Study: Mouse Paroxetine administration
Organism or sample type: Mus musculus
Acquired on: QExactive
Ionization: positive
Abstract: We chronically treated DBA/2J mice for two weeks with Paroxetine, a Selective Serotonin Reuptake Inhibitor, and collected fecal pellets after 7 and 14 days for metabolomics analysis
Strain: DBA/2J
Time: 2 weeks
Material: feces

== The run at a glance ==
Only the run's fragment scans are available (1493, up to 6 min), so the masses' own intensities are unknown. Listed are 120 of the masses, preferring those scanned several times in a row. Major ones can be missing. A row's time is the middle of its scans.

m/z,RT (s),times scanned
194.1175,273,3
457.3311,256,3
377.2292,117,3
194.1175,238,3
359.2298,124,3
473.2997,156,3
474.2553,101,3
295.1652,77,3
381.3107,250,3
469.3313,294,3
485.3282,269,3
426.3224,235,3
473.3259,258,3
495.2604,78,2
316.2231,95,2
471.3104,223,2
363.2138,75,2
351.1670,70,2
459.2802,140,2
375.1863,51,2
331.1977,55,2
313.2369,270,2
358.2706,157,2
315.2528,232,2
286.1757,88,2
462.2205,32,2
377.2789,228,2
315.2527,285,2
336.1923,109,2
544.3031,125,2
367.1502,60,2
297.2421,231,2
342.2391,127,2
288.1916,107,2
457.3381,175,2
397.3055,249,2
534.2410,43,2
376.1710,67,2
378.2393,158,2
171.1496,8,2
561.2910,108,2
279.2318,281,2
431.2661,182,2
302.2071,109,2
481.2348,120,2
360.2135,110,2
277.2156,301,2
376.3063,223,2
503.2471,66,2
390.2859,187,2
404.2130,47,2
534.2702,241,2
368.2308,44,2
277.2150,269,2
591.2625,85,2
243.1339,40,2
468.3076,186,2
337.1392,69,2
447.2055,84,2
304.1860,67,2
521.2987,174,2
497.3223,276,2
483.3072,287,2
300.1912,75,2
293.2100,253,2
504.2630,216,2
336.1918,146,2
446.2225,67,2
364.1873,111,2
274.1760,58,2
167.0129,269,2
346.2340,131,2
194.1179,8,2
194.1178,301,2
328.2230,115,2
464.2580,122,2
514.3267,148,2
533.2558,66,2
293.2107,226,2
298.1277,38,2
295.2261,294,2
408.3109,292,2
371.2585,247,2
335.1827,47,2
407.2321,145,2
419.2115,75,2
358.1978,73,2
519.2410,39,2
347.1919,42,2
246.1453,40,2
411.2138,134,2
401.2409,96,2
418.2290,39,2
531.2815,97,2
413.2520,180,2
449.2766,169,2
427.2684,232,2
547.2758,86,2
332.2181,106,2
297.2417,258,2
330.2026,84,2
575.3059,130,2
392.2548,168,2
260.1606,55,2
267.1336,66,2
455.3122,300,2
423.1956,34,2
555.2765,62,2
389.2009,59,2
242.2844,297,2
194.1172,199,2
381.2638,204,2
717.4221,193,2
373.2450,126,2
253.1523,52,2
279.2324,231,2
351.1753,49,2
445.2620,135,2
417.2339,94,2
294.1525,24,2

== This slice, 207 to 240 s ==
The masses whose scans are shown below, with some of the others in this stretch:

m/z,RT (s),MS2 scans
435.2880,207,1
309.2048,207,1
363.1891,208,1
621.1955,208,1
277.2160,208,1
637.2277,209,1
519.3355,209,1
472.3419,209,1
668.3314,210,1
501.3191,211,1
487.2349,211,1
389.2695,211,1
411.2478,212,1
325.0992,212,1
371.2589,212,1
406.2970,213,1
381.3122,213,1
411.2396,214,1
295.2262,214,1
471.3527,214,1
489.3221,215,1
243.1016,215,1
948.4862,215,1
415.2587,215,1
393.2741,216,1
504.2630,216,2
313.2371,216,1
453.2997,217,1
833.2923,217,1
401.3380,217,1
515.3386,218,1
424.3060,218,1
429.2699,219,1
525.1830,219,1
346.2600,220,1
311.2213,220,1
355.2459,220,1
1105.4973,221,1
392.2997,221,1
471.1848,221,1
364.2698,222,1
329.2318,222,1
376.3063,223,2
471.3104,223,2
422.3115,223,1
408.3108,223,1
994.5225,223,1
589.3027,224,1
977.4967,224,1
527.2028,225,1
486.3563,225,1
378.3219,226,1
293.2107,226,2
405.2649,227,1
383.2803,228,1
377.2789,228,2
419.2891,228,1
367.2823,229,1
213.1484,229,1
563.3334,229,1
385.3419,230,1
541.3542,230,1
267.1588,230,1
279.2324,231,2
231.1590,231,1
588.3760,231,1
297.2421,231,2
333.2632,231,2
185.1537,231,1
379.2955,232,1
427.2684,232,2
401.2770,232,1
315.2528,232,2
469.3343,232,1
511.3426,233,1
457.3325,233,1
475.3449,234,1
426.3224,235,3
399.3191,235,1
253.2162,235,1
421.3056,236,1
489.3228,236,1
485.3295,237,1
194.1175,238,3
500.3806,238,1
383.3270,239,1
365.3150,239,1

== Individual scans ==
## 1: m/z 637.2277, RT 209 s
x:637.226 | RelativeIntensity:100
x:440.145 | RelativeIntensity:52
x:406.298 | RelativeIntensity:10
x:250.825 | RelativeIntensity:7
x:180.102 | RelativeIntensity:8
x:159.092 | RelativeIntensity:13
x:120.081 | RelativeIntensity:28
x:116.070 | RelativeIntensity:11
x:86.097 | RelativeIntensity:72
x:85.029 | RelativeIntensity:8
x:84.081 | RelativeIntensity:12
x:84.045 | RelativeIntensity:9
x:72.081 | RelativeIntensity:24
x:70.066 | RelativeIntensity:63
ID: By mass alone: 159.092 C10H11N2+, 116.070 C5H10NO2+, 86.097 C5H12N+, 85.029 C4H5O2+, 84.081 C5H10N+, 84.045 C4H6NO+, 72.081 C4H10N+, 70.066 C4H8N+.

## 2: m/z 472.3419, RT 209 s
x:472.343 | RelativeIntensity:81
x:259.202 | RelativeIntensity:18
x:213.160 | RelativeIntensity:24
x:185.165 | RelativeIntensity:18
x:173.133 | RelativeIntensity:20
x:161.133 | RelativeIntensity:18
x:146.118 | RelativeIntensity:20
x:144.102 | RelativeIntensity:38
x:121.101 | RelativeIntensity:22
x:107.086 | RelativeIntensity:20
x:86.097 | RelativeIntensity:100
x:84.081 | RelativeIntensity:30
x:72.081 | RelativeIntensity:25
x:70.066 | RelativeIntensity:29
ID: Best ion formula, uncertain: C29H46NO4+. This ion alone may not settle the call. Confidence 0.71.
Peak assignments: 107.086 C8H11+ | 121.101 C9H13+ | 161.133 C12H17+ | 173.133 C13H17+ | 472.343 precursor

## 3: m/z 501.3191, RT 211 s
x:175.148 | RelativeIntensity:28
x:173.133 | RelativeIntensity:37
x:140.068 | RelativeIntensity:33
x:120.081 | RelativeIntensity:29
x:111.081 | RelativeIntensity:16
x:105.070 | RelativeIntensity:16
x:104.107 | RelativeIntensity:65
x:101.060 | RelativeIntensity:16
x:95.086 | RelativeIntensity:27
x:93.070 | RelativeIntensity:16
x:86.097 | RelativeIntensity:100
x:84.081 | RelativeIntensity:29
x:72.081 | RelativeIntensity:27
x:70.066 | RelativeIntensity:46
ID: By mass alone: 173.133 C13H17+, 111.081 C7H11O+, 105.070 C8H9+, 104.107 C5H14NO+, 101.060 C5H9O2+, 95.086 C7H11+, 93.070 C7H9+, 86.097 C5H12N+, 84.081 C5H10N+, 72.081 C4H10N+, 70.066 C4H8N+.

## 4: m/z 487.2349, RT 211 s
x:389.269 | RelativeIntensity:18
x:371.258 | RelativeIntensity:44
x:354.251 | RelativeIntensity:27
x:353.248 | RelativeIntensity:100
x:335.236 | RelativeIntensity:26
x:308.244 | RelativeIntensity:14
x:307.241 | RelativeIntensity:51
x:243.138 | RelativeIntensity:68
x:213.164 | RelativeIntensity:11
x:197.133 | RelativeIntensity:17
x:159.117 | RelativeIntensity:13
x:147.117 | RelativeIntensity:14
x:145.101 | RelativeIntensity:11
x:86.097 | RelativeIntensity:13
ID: By mass alone: 159.117 C12H15+, 147.117 C11H15+, 145.101 C11H13+, 86.097 C5H12N+.

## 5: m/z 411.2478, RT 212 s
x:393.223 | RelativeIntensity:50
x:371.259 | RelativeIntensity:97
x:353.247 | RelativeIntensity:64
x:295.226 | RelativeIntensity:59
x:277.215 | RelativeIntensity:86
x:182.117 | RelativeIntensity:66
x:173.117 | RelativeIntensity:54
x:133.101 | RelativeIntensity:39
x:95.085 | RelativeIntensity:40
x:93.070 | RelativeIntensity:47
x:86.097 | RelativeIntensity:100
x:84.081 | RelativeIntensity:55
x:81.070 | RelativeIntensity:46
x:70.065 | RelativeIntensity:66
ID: By mass alone: 133.101 C10H13+, 95.085 C7H11+, 93.070 C7H9+, 86.097 C5H12N+, 84.081 C5H10N+, 81.070 C6H9+, 70.065 C4H8N+.

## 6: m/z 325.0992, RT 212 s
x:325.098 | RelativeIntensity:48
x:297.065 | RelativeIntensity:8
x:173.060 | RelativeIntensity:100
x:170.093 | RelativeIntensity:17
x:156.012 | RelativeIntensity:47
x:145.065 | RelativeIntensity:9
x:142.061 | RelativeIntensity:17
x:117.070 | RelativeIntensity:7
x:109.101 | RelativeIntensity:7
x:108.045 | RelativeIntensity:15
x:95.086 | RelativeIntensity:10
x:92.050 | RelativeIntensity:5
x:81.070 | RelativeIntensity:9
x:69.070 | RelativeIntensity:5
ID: By mass alone: 117.070 C9H9+, 109.101 C8H13+, 95.086 C7H11+, 92.050 C6H6N+, 81.070 C6H9+, 69.070 C5H9+.

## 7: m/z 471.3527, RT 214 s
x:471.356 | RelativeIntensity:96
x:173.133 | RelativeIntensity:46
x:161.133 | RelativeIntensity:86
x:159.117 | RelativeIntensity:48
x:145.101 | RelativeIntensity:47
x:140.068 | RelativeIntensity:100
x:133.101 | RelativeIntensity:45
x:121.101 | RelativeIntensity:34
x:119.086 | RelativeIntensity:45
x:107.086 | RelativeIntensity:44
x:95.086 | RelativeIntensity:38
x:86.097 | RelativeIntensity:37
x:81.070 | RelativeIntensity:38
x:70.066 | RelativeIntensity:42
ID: By mass alone: 173.133 C13H17+, 161.133 C12H17+, 159.117 C12H15+, 145.101 C11H13+, 133.101 C10H13+, 121.101 C9H13+, 119.086 C9H11+, 107.086 C8H11+, 95.086 C7H11+, 86.097 C5H12N+, 81.070 C6H9+, 70.066 C4H8N+.

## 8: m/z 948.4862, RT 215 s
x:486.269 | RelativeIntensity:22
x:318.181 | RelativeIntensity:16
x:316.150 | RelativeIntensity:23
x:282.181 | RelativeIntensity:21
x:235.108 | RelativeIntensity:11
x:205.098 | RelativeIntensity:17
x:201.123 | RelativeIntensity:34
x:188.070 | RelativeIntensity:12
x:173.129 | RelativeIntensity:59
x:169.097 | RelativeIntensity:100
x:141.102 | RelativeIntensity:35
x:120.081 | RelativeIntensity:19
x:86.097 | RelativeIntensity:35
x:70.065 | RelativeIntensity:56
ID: Best ion formula, uncertain: C47H66N9O12+. Confidence 0.87.
Peak assignments: 70.065 C4H8N+ | 86.097 C5H12N+ | 141.102 C7H13N2O+ | 169.097 C8H13N2O2+ | 173.129 C8H17N2O2+ | 188.070 C11H10NO2+ | 201.123 C9H17N2O3+ | 205.098 C11H13N2O2+ | 235.108 C12H15N2O3+ | 282.181 C14H24N3O3+ | 318.181 C17H24N3O3+

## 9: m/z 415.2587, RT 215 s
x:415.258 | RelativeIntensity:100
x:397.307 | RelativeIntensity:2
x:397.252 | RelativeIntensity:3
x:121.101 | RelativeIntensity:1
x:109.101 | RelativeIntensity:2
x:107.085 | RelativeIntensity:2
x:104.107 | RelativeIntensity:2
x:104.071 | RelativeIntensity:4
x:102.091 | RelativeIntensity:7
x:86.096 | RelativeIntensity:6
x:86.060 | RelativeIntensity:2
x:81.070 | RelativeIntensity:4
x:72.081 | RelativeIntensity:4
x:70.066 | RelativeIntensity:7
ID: Likely formula C22H36N2O4 ([M+Na]+, ion C22H36N2NaO4+). This ion alone may not settle the call. Confidence 0.74.
Peak assignments: 70.066 C4H8N+ | 72.081 C4H10N+ | 81.070 C6H9+ | 86.060 C4H8NO+ | 86.096 C5H12N+ | 102.091 C5H12NO+ | 104.071 C4H10NO2+ | 104.107 C5H14NO+ | 107.085 C8H11+ | 109.101 C8H13+ | 121.101 C9H13+ | 415.258 precursor

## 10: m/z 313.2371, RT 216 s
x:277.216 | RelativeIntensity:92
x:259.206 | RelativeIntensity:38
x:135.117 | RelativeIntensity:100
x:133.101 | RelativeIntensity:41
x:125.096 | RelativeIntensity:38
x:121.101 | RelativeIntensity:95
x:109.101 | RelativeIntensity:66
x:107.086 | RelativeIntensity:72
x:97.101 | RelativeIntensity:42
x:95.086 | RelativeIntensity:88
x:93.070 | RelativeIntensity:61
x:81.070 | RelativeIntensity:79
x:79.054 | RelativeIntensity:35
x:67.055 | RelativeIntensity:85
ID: A weak lead: FA 18:1;O3, C18H34O5, [M+H-H2O]+. Confidence 0.50.
Peak assignments: 67.055 C5H7+ | 79.054 C6H7+ | 81.070 C6H9+ | 93.070 C7H9+ | 95.086 C7H11+ | 97.101 C7H13+ | 107.086 C8H11+ | 109.101 C8H13+ | 121.101 C9H13+ loss of C9H20O4 | 125.096 C8H13O+ loss of C10H20O3 | 133.101 C10H13+ | 135.117 C10H15+ loss of C8H18O4 | 259.206 C18H27O+ loss of 3 H2O | 277.216 C18H29O2+ loss of 2 H2O

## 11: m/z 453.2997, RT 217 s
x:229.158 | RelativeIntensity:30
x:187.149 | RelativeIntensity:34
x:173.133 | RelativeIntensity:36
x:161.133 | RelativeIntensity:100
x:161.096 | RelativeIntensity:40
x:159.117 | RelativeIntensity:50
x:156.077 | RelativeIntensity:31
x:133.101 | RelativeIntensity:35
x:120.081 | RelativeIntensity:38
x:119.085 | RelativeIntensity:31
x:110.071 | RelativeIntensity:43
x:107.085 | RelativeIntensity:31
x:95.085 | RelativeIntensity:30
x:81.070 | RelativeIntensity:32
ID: By mass alone: 173.133 C13H17+, 161.133 C12H17+, 159.117 C12H15+, 133.101 C10H13+, 119.085 C9H11+, 107.085 C8H11+, 95.085 C7H11+, 81.070 C6H9+.

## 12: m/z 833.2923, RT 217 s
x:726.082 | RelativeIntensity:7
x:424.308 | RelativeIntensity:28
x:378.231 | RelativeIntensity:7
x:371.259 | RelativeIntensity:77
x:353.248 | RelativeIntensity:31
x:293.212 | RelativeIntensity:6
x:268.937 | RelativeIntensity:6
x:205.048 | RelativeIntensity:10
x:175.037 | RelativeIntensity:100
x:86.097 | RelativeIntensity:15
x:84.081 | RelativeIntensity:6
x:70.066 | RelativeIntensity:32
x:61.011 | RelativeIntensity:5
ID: By mass alone: 86.097 C5H12N+, 84.081 C5H10N+, 70.066 C4H8N+.

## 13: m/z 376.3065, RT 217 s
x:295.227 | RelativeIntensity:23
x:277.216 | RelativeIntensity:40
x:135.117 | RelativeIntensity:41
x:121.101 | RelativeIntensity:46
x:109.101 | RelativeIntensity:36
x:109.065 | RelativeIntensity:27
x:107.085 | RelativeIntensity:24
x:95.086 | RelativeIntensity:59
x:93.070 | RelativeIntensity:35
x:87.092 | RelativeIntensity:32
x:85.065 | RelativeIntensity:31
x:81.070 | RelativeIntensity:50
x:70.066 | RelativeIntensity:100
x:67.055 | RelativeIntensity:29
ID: Best ion formula, uncertain: C20H42NO5+. This ion alone may not settle the call. Confidence 0.79.
Peak assignments: 67.055 C5H7+ | 81.070 C6H9+ | 85.065 C5H9O+ | 93.070 C7H9+ | 95.086 C7H11+ | 107.085 C8H11+ | 109.065 C7H9O+ | 109.101 C8H13+ | 121.101 C9H13+ | 135.117 C10H15+ | 277.216 C18H29O2+ | 295.227 C18H31O3+

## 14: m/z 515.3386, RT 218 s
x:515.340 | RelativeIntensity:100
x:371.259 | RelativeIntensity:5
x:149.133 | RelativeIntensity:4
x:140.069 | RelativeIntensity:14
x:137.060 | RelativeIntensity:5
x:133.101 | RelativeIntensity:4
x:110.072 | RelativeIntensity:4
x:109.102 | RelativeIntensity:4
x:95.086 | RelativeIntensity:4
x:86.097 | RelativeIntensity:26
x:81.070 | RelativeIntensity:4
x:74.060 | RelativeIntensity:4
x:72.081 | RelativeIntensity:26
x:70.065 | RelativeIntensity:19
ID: By mass alone: 149.133 C11H17+, 133.101 C10H13+, 109.102 C8H13+, 95.086 C7H11+, 86.097 C5H12N+, 81.070 C6H9+, 74.060 C3H8NO+, 72.081 C4H10N+, 70.065 C4H8N+.

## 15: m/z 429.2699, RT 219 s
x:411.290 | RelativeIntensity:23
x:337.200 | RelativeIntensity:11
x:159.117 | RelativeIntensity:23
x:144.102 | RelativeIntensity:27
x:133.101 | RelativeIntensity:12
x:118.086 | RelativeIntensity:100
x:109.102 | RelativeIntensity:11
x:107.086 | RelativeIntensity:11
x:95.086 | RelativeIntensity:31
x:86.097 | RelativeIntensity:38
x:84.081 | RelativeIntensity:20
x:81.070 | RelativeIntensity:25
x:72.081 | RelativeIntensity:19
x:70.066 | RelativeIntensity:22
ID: By mass alone: 159.117 C12H15+, 133.101 C10H13+, 118.086 C5H12NO2+, 109.102 C8H13+, 107.086 C8H11+, 95.086 C7H11+, 86.097 C5H12N+, 84.081 C5H10N+, 81.070 C6H9+, 72.081 C4H10N+, 70.066 C4H8N+.

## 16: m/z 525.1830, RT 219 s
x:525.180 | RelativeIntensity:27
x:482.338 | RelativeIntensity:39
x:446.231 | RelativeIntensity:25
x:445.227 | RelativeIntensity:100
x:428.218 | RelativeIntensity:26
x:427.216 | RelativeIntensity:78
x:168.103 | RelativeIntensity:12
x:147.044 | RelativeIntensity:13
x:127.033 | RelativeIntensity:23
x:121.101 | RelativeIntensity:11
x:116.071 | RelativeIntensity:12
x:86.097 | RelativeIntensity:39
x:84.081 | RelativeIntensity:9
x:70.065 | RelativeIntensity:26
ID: Neutral losses: SO3 to 445.227. By mass alone: 121.101 C9H13+, 116.071 C5H10NO2+, 86.097 C5H12N+, 84.081 C5H10N+, 70.065 C4H8N+.

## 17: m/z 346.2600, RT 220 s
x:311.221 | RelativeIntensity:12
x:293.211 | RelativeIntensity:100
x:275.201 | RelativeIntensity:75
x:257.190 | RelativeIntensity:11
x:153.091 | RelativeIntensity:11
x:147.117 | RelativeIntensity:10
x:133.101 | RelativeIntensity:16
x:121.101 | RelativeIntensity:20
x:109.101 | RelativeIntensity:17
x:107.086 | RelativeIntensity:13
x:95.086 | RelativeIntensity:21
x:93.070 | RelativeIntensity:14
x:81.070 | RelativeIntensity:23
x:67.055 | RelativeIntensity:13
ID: A weak lead: FA 18:2;O3, C18H32O5, [M+NH4]+. Confidence 0.69.
Peak assignments: 67.055 C5H7+ | 81.070 C6H9+ | 93.070 C7H9+ | 95.086 C7H11+ | 107.086 C8H11+ | 109.101 C8H13+ | 121.101 C9H13+ | 133.101 C10H13+ | 147.117 C11H15+ | 153.091 C9H13O2+ | 257.190 C18H25O+ | 275.201 C18H27O2+ | 293.211 C18H29O3+ loss of 2 H2O + NH3 | 311.221 C18H31O4+ loss of H2O + NH3

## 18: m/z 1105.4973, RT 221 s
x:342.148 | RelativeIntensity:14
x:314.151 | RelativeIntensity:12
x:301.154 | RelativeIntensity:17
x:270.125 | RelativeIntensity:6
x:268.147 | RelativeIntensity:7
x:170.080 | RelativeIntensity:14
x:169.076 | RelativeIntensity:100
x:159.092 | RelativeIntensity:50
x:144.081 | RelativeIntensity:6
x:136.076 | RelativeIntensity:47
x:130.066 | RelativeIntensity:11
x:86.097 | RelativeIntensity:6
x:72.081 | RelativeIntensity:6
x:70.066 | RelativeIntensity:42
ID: By mass alone: 159.092 C10H11N2+, 144.081 C10H10N+, 136.076 C8H10NO+, 130.066 C9H8N+, 86.097 C5H12N+, 72.081 C4H10N+, 70.066 C4H8N+.

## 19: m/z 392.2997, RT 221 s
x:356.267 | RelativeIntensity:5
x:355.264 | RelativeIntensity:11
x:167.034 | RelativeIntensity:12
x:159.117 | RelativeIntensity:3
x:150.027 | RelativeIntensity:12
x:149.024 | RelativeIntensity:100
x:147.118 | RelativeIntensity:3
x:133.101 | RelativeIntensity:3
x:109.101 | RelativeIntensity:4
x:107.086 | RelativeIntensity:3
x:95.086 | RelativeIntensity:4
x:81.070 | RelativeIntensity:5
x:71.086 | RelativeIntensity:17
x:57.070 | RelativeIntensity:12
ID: By mass alone: 71.086 C5H11+, 57.070 C4H9+.

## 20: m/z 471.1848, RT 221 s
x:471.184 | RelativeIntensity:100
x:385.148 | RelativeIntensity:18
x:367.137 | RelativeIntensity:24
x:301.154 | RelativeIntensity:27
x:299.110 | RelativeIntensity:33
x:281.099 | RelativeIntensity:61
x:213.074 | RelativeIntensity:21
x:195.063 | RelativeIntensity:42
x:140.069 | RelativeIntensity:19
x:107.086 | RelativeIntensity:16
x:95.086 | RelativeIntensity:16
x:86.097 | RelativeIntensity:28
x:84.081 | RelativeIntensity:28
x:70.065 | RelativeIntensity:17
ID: By mass alone: 107.086 C8H11+, 95.086 C7H11+, 86.097 C5H12N+, 84.081 C5H10N+, 70.065 C4H8N+.

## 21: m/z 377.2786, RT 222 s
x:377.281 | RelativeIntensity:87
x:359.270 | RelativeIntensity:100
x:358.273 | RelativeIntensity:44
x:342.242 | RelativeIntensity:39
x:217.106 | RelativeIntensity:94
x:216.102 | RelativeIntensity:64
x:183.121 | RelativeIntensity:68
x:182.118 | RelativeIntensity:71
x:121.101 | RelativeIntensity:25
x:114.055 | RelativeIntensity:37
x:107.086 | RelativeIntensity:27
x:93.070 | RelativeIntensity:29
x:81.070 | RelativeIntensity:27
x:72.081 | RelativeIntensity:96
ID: Best ion formula, uncertain: C22H37N2O3+. A better scan would help confirm this. Confidence 0.83.
Peak assignments: 72.081 C4H10N+ | 81.070 C6H9+ | 93.070 C7H9+ | 107.086 C8H11+ | 114.055 C5H8NO2+ | 121.101 C9H13+ | 182.118 C10H16NO2+ loss of C12H21NO | 342.242 C22H32NO2+ loss of H2O + NH3 | 359.270 C22H35N2O2+ loss of H2O | 377.281 precursor

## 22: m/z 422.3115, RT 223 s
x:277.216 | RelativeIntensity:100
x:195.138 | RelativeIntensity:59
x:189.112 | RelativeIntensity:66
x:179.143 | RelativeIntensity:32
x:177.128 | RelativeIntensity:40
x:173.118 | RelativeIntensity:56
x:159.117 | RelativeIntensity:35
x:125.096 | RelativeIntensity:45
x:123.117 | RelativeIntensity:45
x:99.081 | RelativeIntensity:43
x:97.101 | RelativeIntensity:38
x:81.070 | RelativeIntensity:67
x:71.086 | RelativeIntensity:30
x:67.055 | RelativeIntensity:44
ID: Probably MG 18:1;O3, C21H40O7, as [M+NH4]+. Confidence 0.84.
Peak assignments: 67.055 C5H7+ | 71.086 C5H11+ | 81.070 C6H9+ | 97.101 C7H13+ | 99.081 C6H11O+ | 123.117 C9H15+ | 125.096 C8H13O+ | 159.117 C12H15+ | 173.118 C9H17O3+ | 177.128 C12H17O+ | 179.143 C12H19O+ | 189.112 C9H17O4+ | 195.138 C12H19O2+ | 277.216 C18H29O2+

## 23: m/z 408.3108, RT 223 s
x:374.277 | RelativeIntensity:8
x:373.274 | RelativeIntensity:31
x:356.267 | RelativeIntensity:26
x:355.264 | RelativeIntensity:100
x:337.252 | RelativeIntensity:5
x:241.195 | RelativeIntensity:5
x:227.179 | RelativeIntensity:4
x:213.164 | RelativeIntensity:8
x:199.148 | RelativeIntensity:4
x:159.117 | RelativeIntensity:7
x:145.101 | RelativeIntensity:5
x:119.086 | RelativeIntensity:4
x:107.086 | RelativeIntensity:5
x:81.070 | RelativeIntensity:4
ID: [M+NH4]+ of C24H38O4; a weak lead is 7alpha-hydroxy-3-oxo-5beta-cholan-24-oate, CC(CCC(=O)O)C1CCC2C3C(O)CC4CC(=O)CCC4(C)C3CCC12C or something close to it. Confidence 0.69. Class: Steroids and steroid derivatives.
Peak assignments: 81.070 C6H9+ | 107.086 C8H11+ | 119.086 C9H11+ | 145.101 C11H13+ | 159.117 C12H15+ | 199.148 C15H19+ | 213.164 C16H21+ | 337.252 C24H33O+ | 355.264 C24H35O2+ loss of 2 H2O + NH3 | 373.274 C24H37O3+ loss of H2O + NH3

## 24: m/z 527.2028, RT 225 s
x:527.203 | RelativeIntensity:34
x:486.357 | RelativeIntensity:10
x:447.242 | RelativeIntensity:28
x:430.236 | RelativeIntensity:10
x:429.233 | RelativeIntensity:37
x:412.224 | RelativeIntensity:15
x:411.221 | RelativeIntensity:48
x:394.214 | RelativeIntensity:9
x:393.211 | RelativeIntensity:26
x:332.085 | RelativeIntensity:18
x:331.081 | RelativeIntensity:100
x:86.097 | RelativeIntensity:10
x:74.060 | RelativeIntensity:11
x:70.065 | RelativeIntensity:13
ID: By mass alone: 86.097 C5H12N+, 74.060 C3H8NO+, 70.065 C4H8N+.

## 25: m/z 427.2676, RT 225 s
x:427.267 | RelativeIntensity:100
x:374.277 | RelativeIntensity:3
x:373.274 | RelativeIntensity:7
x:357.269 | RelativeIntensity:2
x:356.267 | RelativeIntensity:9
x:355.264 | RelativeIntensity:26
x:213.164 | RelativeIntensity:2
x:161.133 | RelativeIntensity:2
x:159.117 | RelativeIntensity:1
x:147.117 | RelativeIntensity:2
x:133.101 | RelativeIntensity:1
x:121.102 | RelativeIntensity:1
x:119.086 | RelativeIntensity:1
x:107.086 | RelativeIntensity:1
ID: Ion formula C21H40NaO7+; adduct and structure open. This ion alone may not settle the call.

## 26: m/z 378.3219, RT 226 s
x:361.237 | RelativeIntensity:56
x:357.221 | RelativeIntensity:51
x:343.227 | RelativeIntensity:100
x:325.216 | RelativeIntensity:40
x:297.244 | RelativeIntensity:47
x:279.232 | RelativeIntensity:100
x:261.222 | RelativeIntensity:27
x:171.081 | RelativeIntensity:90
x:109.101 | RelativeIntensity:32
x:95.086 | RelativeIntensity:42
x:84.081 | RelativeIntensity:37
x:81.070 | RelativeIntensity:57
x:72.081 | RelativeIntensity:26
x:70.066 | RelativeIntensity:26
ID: Best ion formula, uncertain: C20H44NO5+. A better scan would help confirm this. Confidence 0.76.
Peak assignments: 81.070 C6H9+ | 95.086 C7H11+ | 109.101 C8H13+ | 261.222 C18H29O+ | 279.232 C18H31O2+ | 297.244 C18H33O3+

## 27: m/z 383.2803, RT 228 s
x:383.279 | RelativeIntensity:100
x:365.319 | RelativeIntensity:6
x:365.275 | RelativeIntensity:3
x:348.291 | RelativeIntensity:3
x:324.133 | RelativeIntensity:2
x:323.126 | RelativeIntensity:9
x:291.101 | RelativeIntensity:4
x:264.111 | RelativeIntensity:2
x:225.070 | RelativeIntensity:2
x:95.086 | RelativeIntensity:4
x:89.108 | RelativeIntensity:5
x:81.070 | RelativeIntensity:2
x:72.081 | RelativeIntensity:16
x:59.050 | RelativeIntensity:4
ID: By mass alone: 95.086 C7H11+, 89.108 C4H13N2+, 81.070 C6H9+, 72.081 C4H10N+, 59.050 C3H7O+.

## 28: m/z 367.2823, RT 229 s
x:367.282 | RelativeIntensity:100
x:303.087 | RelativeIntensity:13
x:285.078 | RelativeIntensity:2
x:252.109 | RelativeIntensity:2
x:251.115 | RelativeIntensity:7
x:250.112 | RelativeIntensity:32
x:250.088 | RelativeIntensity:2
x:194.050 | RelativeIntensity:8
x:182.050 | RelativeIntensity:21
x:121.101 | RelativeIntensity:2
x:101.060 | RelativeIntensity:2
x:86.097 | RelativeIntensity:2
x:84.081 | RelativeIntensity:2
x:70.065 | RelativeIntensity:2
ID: By mass alone: 121.101 C9H13+, 101.060 C5H9O2+, 86.097 C5H12N+, 84.081 C5H10N+, 70.065 C4H8N+.

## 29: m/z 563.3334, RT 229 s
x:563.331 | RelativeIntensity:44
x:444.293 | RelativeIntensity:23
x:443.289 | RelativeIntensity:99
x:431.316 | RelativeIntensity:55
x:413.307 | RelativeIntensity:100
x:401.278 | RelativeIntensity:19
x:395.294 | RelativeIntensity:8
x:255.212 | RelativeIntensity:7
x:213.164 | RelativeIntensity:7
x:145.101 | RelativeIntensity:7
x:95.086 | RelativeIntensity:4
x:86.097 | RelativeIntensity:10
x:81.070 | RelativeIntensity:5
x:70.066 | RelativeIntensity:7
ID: By mass alone: 145.101 C11H13+, 86.097 C5H12N+, 81.070 C6H9+, 70.066 C4H8N+.

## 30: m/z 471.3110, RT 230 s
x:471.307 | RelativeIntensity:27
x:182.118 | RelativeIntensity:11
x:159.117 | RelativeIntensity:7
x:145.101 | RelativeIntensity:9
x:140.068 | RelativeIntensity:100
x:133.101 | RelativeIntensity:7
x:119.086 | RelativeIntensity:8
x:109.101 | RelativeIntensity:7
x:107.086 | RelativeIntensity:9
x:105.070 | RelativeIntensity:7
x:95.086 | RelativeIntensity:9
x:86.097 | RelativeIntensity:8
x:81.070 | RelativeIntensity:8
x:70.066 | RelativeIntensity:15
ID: By mass alone: 159.117 C12H15+, 145.101 C11H13+, 133.101 C10H13+, 119.086 C9H11+, 109.101 C8H13+, 107.086 C8H11+, 105.070 C8H9+, 95.086 C7H11+, 86.097 C5H12N+, 81.070 C6H9+, 70.066 C4H8N+.

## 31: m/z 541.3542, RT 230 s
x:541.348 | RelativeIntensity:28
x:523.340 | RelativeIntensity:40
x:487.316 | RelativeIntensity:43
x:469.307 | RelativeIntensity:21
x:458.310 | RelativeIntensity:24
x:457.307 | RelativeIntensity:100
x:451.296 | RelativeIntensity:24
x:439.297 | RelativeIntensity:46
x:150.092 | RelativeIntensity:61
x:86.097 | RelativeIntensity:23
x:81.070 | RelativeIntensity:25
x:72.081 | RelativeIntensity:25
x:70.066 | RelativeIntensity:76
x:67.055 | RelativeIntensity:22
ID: By mass alone: 150.092 C9H12NO+, 86.097 C5H12N+, 81.070 C6H9+, 72.081 C4H10N+, 70.066 C4H8N+, 67.055 C5H7+.

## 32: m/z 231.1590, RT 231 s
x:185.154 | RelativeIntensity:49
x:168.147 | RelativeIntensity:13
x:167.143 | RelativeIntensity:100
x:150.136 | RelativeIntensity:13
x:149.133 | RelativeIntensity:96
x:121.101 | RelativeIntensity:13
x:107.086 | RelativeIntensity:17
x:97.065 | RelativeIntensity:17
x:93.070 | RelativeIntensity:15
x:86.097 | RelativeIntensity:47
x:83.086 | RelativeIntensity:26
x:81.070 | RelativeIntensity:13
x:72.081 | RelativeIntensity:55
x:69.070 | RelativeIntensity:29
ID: Neutral losses: CH2O2 to 185.154, CH2O2 + H2O to 167.143. By mass alone: 86.097 C5H12N+, 83.086 C6H11+, 81.070 C6H9+, 72.081 C4H10N+, 69.070 C5H9+.

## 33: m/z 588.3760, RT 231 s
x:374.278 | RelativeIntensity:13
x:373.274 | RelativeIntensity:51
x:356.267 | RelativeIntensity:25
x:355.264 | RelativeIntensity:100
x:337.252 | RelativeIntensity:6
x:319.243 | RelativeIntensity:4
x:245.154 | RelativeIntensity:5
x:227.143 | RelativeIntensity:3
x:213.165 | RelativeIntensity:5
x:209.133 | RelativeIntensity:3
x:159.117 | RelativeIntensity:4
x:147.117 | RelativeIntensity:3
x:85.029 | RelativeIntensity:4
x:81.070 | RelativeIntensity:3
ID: Likely formula C30H50O10 ([M+NH4]+, ion C30H54NO10+). Some main peaks are unassigned, so the spectrum may be mixed.

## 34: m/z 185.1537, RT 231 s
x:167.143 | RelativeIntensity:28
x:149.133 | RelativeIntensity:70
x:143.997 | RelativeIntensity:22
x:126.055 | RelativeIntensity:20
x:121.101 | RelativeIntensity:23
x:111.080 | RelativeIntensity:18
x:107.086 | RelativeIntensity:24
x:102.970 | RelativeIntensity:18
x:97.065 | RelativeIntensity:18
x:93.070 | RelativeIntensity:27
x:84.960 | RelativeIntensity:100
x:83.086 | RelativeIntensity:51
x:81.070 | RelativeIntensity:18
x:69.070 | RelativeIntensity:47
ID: Ion formula C11H21O2+; adduct and structure open. Confidence 1.00.
Peak assignments: 69.070 C5H9+ loss of C6H12O2 | 81.070 C6H9+ loss of C5H12O2 | 83.086 C6H11+ loss of C5H10O2 | 93.070 C7H9+ | 97.065 C6H9O+ loss of C5H12O | 107.086 C8H11+ | 111.080 C7H11O+ loss of C4H10O | 121.101 C9H13+ | 149.133 C11H17+ loss of 2 H2O | 167.143 C11H19O+ loss of H2O

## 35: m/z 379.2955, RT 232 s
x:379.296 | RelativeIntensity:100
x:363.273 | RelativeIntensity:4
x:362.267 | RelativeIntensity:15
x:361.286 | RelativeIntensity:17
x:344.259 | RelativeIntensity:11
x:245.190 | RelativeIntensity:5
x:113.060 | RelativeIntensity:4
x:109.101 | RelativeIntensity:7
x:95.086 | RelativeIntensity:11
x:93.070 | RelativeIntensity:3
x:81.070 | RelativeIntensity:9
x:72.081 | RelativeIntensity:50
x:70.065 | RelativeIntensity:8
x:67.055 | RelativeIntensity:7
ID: Likely formula C22H38N2O3 ([M+H]+, ion C22H39N2O3+). Confidence 0.84.
Peak assignments: 67.055 C5H7+ | 70.065 C4H8N+ | 72.081 C4H10N+ | 81.070 C6H9+ | 93.070 C7H9+ | 95.086 C7H11+ | 109.101 C8H13+ | 113.060 C6H9O2+ | 245.190 C17H25O+ loss of C5H14N2O2 | 344.259 C22H34NO2+ loss of H2O + NH3 | 361.286 C22H37N2O2+ loss of H2O | 379.296 precursor

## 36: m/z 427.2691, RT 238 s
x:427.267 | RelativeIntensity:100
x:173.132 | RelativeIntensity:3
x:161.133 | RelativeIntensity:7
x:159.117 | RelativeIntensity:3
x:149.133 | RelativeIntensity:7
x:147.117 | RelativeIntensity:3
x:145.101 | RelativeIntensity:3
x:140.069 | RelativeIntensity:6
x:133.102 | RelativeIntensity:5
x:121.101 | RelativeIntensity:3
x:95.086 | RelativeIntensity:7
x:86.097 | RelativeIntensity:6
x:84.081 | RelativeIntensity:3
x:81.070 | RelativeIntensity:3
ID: By mass alone: 173.132 C13H17+, 161.133 C12H17+, 159.117 C12H15+, 149.133 C11H17+, 147.117 C11H15+, 145.101 C11H13+, 133.102 C10H13+, 121.101 C9H13+, 95.086 C7H11+, 86.097 C5H12N+, 84.081 C5H10N+, 81.070 C6H9+.

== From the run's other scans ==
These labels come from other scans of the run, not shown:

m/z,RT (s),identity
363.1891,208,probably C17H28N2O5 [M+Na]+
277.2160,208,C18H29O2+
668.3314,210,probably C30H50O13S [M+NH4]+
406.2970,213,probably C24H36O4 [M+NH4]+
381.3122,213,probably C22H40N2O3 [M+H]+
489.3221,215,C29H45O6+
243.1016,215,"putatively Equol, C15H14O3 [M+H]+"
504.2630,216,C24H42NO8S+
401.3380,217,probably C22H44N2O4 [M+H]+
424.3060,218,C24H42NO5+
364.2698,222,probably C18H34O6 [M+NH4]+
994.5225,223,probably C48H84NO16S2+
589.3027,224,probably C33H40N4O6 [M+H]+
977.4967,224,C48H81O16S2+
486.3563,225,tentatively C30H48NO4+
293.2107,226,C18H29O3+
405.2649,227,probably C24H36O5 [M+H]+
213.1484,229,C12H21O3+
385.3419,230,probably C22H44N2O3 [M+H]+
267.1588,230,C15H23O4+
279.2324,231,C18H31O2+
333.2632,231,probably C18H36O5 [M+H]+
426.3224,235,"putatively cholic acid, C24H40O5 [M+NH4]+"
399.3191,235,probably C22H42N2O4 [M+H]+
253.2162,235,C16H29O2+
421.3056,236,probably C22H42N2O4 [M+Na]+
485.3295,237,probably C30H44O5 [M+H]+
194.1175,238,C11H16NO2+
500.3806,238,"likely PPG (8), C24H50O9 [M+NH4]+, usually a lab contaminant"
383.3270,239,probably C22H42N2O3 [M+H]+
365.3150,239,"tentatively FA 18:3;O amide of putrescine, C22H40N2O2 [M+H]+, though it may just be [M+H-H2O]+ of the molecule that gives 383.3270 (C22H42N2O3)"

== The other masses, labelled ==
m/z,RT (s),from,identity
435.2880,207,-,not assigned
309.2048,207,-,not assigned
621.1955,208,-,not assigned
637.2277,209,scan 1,not assigned
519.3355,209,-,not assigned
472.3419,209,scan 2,tentatively C29H46NO4+
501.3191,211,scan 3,not assigned
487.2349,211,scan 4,not assigned
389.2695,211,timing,probably [M+H]+ of the molecule that gives 406.2970 (C24H36O4)
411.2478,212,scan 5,not assigned
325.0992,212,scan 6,not assigned
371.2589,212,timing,probably [M+H-H2O]+ of the molecule that gives 406.2970 (C24H36O4)
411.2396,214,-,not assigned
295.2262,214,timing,probably [M+H-2H2O]+ of the molecule that gives 313.2371 (tentatively FA 18:1;O3)
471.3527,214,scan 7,not assigned
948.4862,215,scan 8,tentatively C47H66N9O12+
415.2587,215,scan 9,probably C22H36N2O4 [M+Na]+
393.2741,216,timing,probably [M+H]+ of the molecule that gives 415.2587 (C22H36N2O4)
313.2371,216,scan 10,"tentatively FA 18:1;O3, C18H34O5 [M+H-H2O]+"
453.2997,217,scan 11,not assigned
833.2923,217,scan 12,not assigned
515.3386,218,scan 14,not assigned
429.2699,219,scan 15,not assigned
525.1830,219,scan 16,not assigned
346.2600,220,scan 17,"tentatively FA 18:2;O3, C18H32O5 [M+NH4]+"
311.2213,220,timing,probably [M+H-H2O]+ of the molecule that gives 346.2600 (tentatively FA 18:2;O3)
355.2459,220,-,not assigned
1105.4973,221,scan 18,not assigned
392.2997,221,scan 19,not assigned
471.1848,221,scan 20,not assigned
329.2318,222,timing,probably [M+H]+ of the molecule that gives 346.2600 (tentatively FA 18:2;O3)
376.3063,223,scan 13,tentatively C20H42NO5+
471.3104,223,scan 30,not assigned
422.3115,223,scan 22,"likely MG 18:1;O3, C21H40O7 [M+NH4]+"
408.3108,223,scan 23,"tentatively 7alpha-hydroxy-3-oxo-5beta-cholan-24-oate or an isomer, C24H38O4 [M+NH4]+"
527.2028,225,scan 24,not assigned
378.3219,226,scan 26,tentatively C20H44NO5+
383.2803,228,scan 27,not assigned
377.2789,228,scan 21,tentatively C22H37N2O3+
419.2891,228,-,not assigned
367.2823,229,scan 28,not assigned
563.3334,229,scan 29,not assigned
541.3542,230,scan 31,not assigned
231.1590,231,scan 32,not assigned
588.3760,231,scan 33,probably C30H50O10 [M+NH4]+ (the spectrum may be mixed)
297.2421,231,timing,probably [M+H-2H2O]+ of the molecule that gives 333.2632 (C18H36O5)
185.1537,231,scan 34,C11H21O2+
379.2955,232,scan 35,probably C22H38N2O3 [M+H]+
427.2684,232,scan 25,probably C21H40NaO7+
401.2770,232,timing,probably [M+Na]+ of the molecule that gives 379.2955 (C22H38N2O3)
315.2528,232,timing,probably [M+H-H2O]+ of the molecule that gives 333.2632 (C18H36O5)
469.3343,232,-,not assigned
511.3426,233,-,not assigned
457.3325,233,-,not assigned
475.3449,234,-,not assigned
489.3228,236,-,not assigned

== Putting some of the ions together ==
- At 213 s, 3 masses probably come from one molecule, C24H36O4: 406.2970 [M+NH4]+, 389.2695 [M+H]+ and 371.2589 [M+H-H2O]+.
- At 215 s, 2 masses probably come from one molecule, C22H36N2O4: 415.2587 [M+Na]+ and 393.2741 [M+H]+.
- At 216 s, 2 masses probably come from one molecule, tentatively FA 18:1;O3 (C18H34O5): 313.2371 [M+H-H2O]+ and 295.2262 [M+H-2H2O]+.
- At 220 s, 3 masses probably come from one molecule, tentatively FA 18:2;O3 (C18H32O5): 346.2600 [M+NH4]+, 329.2318 [M+H]+ and 311.2213 [M+H-H2O]+.
- At 231 s, 3 masses probably come from one molecule, C18H36O5: 333.2632 [M+H]+, 315.2528 [M+H-H2O]+ and 297.2421 [M+H-2H2O]+.
- At 232 s, 2 masses probably come from one molecule, C22H38N2O3: 379.2955 [M+H]+ and 401.2770 [M+Na]+.